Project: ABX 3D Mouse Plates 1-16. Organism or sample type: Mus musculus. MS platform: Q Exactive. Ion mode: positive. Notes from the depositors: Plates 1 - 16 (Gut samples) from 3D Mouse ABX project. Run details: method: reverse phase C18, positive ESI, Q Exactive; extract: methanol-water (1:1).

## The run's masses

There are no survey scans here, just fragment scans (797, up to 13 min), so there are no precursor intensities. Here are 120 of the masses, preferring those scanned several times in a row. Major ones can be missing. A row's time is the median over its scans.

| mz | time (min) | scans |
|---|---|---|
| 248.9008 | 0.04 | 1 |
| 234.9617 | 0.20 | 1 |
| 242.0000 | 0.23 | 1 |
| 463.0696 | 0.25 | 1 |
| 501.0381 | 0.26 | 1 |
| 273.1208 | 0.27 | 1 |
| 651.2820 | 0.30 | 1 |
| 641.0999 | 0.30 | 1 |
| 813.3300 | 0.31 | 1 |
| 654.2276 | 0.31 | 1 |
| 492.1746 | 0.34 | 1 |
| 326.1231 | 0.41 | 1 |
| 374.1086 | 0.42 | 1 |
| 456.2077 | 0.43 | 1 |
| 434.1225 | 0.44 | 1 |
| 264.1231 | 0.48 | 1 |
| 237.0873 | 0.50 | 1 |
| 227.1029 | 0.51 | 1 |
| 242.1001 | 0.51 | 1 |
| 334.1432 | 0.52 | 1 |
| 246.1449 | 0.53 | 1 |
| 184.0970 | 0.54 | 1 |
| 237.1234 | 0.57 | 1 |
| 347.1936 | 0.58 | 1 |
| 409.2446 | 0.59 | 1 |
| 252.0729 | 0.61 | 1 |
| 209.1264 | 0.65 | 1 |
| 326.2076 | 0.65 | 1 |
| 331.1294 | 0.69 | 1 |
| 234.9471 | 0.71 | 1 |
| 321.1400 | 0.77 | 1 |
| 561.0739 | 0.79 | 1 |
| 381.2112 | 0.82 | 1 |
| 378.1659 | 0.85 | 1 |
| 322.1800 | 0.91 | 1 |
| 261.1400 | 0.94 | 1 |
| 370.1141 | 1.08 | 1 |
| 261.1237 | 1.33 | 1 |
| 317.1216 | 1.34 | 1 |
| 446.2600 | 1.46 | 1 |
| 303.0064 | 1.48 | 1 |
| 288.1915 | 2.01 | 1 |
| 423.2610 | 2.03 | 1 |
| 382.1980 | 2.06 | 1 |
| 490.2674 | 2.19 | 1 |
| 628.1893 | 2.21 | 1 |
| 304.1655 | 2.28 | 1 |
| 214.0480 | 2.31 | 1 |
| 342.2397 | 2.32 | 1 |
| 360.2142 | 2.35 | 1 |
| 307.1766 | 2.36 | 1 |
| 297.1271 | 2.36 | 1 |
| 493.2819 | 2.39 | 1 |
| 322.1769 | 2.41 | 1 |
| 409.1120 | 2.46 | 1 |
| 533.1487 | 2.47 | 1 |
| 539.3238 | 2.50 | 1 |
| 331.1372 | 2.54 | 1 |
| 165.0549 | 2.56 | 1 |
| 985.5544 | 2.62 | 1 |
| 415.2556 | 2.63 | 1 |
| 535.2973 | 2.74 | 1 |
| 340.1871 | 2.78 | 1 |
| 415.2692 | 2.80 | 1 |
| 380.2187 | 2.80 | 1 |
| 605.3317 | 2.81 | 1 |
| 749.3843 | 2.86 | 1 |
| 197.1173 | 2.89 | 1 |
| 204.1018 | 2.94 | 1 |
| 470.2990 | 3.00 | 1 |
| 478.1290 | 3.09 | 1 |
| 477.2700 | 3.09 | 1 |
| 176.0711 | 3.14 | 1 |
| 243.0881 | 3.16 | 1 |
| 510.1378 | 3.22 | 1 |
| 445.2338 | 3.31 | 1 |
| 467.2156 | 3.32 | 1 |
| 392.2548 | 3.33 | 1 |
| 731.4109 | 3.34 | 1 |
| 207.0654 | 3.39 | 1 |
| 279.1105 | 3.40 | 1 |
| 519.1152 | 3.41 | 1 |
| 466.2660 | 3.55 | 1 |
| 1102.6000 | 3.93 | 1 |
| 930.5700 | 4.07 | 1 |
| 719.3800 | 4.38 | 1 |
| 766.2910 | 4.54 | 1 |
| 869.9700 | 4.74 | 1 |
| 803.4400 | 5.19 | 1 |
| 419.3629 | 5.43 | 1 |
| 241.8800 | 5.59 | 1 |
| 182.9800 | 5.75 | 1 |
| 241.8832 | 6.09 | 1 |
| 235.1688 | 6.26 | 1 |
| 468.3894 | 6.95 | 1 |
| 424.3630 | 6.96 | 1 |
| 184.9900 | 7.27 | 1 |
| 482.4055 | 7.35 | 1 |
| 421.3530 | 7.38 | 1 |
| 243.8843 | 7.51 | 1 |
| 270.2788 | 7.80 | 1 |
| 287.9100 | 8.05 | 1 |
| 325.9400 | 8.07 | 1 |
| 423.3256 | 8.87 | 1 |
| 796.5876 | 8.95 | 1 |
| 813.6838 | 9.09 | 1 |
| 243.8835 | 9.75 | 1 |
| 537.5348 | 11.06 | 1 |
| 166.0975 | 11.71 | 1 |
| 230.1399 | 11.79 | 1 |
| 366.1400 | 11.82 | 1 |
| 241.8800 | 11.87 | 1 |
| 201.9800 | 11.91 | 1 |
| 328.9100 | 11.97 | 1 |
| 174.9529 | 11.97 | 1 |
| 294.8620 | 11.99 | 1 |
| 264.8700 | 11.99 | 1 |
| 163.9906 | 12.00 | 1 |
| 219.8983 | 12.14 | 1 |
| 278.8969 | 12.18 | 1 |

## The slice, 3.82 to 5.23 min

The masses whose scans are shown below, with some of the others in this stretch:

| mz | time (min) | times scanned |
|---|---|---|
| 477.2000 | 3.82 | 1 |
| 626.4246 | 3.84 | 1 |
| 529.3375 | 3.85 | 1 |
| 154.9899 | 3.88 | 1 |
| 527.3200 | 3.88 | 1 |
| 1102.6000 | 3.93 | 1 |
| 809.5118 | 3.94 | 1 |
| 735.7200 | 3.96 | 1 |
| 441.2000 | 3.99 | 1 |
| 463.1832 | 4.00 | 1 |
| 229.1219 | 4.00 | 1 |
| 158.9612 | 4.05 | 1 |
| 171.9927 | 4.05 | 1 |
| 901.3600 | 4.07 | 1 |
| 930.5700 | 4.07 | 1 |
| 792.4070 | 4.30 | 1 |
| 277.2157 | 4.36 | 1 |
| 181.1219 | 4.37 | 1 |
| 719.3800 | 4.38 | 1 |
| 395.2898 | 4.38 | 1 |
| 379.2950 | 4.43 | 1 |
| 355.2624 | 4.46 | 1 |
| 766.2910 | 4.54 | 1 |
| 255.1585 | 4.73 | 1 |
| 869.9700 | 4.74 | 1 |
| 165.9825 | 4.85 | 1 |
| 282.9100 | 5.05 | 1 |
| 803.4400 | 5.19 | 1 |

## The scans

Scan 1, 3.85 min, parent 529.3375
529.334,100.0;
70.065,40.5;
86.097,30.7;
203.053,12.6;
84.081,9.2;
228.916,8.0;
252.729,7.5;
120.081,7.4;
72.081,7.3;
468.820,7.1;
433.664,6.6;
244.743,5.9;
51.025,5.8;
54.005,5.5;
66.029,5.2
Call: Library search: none. Formula: undetermined. Small ions: 120.081 C8H10N+, 86.097 C5H12N+, 84.081 C5H10N+, 72.081 C4H10N+, 70.065 C4H8N+. Often a marker: 120.081 (phenylalanine immonium), 86.097 (leucine or isoleucine immonium), 84.081 (lysine or pipecolate immonium); isomers are possible.

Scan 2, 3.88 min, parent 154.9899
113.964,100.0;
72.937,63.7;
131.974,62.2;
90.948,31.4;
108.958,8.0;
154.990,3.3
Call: Likely inorganic or metal-containing ion. Estimated probability 0.80.

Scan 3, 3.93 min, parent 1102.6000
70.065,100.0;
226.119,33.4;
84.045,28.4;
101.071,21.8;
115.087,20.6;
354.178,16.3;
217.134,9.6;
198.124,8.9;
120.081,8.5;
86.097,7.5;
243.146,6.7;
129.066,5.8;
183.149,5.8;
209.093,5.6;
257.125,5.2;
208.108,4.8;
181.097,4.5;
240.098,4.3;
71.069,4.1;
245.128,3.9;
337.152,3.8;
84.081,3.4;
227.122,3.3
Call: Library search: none. Formula: undetermined. Small ions: 120.081 C8H10N+, 115.087 C5H11N2O+, 101.071 C4H9N2O+, 84.045 C4H6NO+, 70.065 C4H8N+. Often a marker: 84.045 (glutamate or glutamine fragment), 70.065 (proline immonium); isomers are possible.

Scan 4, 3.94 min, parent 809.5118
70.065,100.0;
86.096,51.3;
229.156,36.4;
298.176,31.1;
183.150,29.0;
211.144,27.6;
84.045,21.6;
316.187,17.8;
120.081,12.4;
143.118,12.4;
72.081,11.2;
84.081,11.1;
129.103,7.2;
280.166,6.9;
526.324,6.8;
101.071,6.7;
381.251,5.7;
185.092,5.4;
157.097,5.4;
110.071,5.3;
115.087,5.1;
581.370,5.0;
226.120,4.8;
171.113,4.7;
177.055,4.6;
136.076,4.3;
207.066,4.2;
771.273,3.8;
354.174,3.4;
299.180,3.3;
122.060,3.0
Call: Tentatively CCC(C)C(NC(=O)C(N)CO)C(=O)NC(C(=O)N1CCCC1C(=O)NCC(=O)NC(CC(C)C)C(=O)N1CCCC1C(=O)NC(CC(C)C)C(=O)O)C(C)CC or a related isomer (C39H68N8O10, [M+H]+). Estimated probability 0.51.

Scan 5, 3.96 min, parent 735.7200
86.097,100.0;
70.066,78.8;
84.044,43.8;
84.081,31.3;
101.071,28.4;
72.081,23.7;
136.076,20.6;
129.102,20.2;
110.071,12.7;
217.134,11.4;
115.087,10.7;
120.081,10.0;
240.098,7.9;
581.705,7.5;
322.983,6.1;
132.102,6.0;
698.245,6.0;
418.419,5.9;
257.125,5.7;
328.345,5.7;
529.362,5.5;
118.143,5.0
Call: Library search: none. Formula: undetermined. Small ions: 101.071 C4H9N2O+, 86.097 C5H12N+, 84.081 C5H10N+, 84.044 C4H6NO+, 70.066 C4H8N+. Often a marker: 86.097 (leucine or isoleucine immonium), 84.081 (lysine or pipecolate immonium), 84.044 (glutamate or glutamine fragment); isomers are possible.

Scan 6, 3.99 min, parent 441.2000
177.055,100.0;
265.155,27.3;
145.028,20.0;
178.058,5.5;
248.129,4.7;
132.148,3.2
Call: [M+H]+, C24H28N2O6, C(=Cc1ccc(O)c(OC)c1)C(=O)NCCCCNC(=O)C=Cc1ccc(O)c(OC)c1, Diferuloyl putrescine [level 2] Isomers are not excluded.

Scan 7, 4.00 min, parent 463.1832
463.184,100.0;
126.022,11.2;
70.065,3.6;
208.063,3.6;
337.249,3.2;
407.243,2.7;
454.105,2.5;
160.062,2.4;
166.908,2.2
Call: Elutes with scan 6, and the two masses fit one molecule, C24H28N2O6, as [M+H]+ there and [M+Na]+ here. [M+Na]+ of C24H28N2O6; best candidate, uncertain: Diferuloyl putrescine, COc1cc(C=CC(=O)NCCCCNC(=O)C=Cc2ccc(O)c(OC)c2)ccc1O. This scan alone may not settle the call. Estimated probability 0.60.
Chance of each structure for C24H28N2O6 [M+Na]+: 60% Diferuloyl putrescine, COc1cc(C=CC(=O)NCCCCNC(=O)C=Cc2ccc(O)c(OC)c2)ccc1O; 4% COc1ccc(C=CC(=O)NCCCCNC(=O)C=Cc2ccc(OC)c(O)c2)cc1O; 36% something else

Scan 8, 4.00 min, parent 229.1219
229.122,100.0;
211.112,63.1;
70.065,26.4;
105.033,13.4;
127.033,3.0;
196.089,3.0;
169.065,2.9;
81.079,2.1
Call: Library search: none. Formula: undetermined. Losses from the precursor: H2O to 211.112. Small ions: 70.065 C4H8N+. Often a marker: 70.065 (proline immonium); isomers are possible.

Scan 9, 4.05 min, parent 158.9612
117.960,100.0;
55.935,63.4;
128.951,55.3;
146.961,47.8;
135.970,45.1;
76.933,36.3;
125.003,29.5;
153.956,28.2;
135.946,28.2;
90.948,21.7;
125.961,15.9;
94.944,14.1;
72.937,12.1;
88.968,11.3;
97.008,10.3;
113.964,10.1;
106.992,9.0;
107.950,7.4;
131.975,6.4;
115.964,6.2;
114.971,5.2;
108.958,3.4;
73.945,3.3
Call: Likely inorganic or metal-containing ion. Estimated probability 0.80.

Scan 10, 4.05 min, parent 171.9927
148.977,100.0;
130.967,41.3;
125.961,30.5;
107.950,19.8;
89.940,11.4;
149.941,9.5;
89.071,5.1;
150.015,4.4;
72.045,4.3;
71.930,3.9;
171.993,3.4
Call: Likely inorganic or metal-containing ion. Estimated probability 0.80.

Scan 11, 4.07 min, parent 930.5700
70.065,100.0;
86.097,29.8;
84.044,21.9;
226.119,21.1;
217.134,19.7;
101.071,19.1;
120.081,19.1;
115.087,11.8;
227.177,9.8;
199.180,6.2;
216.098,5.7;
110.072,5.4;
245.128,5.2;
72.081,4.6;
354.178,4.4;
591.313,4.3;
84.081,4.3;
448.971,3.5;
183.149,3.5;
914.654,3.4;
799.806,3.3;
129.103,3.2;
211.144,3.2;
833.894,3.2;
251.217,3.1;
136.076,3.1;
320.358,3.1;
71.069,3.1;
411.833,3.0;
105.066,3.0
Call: C46H76N9O11+; most likely C46H75N9O11 as [M+H]+. No structure assigned. Estimated probability 0.90.

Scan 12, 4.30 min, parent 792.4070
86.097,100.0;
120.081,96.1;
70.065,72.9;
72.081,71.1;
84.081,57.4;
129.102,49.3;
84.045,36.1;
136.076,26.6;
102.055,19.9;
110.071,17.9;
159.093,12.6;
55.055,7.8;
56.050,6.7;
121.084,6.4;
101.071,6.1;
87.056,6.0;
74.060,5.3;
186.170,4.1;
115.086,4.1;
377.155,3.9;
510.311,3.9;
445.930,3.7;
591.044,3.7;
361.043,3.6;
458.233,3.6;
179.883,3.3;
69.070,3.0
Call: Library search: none. Formula: undetermined. Small ions: 120.081 C8H10N+, 86.097 C5H12N+, 84.081 C5H10N+, 72.081 C4H10N+, 70.065 C4H8N+. Often a marker: 120.081 (phenylalanine immonium), 86.097 (leucine or isoleucine immonium), 84.081 (lysine or pipecolate immonium); isomers are possible.

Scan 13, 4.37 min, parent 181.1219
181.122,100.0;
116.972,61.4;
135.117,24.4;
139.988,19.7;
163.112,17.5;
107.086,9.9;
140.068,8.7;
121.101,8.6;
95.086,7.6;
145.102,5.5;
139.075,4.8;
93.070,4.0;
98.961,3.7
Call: Likely Dihydroactinidiolide, CC1(C)CCCC2(C)OC(=O)C=C12 (C11H16O2, [M+H]+).

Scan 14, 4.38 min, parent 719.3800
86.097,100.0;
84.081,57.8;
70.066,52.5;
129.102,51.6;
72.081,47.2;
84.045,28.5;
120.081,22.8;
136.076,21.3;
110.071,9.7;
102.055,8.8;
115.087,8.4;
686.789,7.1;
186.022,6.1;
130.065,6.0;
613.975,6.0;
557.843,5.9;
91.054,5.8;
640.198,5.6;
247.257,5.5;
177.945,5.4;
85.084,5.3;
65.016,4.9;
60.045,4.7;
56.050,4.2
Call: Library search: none. Formula: undetermined. Small ions: 129.102 C6H13N2O+, 86.097 C5H12N+, 84.081 C5H10N+, 72.081 C4H10N+, 70.066 C4H8N+. Often a marker: 86.097 (leucine or isoleucine immonium), 84.081 (lysine or pipecolate immonium), 70.066 (proline immonium); isomers are possible.

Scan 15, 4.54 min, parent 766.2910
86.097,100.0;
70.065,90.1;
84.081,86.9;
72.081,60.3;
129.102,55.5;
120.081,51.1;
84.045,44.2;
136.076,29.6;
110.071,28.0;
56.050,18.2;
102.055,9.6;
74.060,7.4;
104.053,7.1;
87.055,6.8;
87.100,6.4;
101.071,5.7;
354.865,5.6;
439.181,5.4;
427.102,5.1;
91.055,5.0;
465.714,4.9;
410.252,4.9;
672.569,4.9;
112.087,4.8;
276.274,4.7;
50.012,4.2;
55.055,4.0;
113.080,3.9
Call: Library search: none. Formula: undetermined. Small ions: 129.102 C6H13N2O+, 86.097 C5H12N+, 84.081 C5H10N+, 72.081 C4H10N+, 70.065 C4H8N+. Often a marker: 86.097 (leucine or isoleucine immonium), 84.081 (lysine or pipecolate immonium), 70.065 (proline immonium); isomers are possible.

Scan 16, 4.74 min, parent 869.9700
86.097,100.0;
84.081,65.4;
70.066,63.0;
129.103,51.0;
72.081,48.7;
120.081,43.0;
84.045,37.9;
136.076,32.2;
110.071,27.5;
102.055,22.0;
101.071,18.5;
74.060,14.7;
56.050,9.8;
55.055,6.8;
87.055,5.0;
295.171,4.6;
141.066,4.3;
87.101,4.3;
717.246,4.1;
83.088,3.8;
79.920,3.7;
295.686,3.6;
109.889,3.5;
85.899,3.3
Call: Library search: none. Formula: undetermined. Small ions: 129.103 C6H13N2O+, 86.097 C5H12N+, 84.081 C5H10N+, 72.081 C4H10N+, 70.066 C4H8N+. Often a marker: 86.097 (leucine or isoleucine immonium), 84.081 (lysine or pipecolate immonium), 70.066 (proline immonium); isomers are possible.

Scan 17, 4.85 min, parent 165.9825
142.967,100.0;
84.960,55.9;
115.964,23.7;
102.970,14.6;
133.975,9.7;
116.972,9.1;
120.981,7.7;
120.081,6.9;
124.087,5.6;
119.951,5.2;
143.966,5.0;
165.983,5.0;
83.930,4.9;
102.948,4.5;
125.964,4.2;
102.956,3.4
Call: Likely inorganic or metal-containing ion. Estimated probability 0.80.

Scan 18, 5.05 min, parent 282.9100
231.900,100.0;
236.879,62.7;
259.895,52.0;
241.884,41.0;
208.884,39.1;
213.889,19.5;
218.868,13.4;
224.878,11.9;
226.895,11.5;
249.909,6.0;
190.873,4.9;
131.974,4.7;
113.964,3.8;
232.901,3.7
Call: Likely inorganic or metal-containing ion. Estimated probability 0.80.

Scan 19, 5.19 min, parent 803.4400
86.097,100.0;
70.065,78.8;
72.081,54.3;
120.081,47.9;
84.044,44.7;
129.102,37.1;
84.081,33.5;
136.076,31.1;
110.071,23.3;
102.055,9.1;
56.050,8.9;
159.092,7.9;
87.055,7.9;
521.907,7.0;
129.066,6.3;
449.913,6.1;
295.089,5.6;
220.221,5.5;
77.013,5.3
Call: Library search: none. Formula: undetermined. Small ions: 120.081 C8H10N+, 86.097 C5H12N+, 84.044 C4H6NO+, 72.081 C4H10N+, 70.065 C4H8N+. Often a marker: 120.081 (phenylalanine immonium), 86.097 (leucine or isoleucine immonium), 84.044 (glutamate or glutamine fragment); isomers are possible.

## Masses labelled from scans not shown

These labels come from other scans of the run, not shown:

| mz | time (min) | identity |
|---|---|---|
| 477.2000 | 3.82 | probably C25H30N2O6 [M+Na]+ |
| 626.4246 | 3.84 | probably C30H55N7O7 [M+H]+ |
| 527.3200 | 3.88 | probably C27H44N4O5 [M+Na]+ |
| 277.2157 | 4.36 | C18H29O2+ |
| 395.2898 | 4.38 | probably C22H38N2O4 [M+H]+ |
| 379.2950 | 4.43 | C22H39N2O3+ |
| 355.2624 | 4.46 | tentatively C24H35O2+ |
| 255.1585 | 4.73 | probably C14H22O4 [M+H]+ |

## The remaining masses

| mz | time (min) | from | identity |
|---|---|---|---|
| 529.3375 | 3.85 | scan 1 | no label |
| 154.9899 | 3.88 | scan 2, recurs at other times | probably an inorganic or metal-containing ion (perhaps background, or a peak's tail) |
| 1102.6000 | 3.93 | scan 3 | no label |
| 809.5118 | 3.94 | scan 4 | tentatively CCC(C)C(NC(=O)C(N)CO)C(=O)NC(C(=O)N1CCCC1C(=O)NCC(=O)NC(CC(C)C)C(=O)N1CCCC1C(=O)NC(CC(C)C)C(=O)O)C(C)CC or an isomer, C39H68N8O10 [M+H]+ |
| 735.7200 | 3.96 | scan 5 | no label |
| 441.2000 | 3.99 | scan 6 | putatively Diferuloyl putrescine, C24H28N2O6 [M+H]+ |
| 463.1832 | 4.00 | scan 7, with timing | probably [M+Na]+ of the molecule that gives 441.2000 (putatively Diferuloyl putrescine) |
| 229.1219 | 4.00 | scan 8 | no label |
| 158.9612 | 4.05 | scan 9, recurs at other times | probably an inorganic or metal-containing ion (perhaps background, or a peak's tail) |
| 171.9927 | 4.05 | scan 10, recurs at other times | probably an inorganic or metal-containing ion (perhaps background, or a peak's tail) |
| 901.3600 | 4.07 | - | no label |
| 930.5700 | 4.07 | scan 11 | probably C46H75N9O11 [M+H]+ |
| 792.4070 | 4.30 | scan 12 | no label |
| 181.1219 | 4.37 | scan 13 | likely Dihydroactinidiolide, C11H16O2 [M+H]+ |
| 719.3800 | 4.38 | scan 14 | no label |
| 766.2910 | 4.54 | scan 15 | no label |
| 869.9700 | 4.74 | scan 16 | no label |
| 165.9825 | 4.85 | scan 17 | probably an inorganic or metal-containing ion |
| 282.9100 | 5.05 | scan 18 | probably an inorganic or metal-containing ion |
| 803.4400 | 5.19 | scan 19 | no label |

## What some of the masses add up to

- At 3.99 min, 2 masses probably come from one molecule, putatively Diferuloyl putrescine (C24H28N2O6): 441.2000 [M+H]+ and 463.1832 [M+Na]+.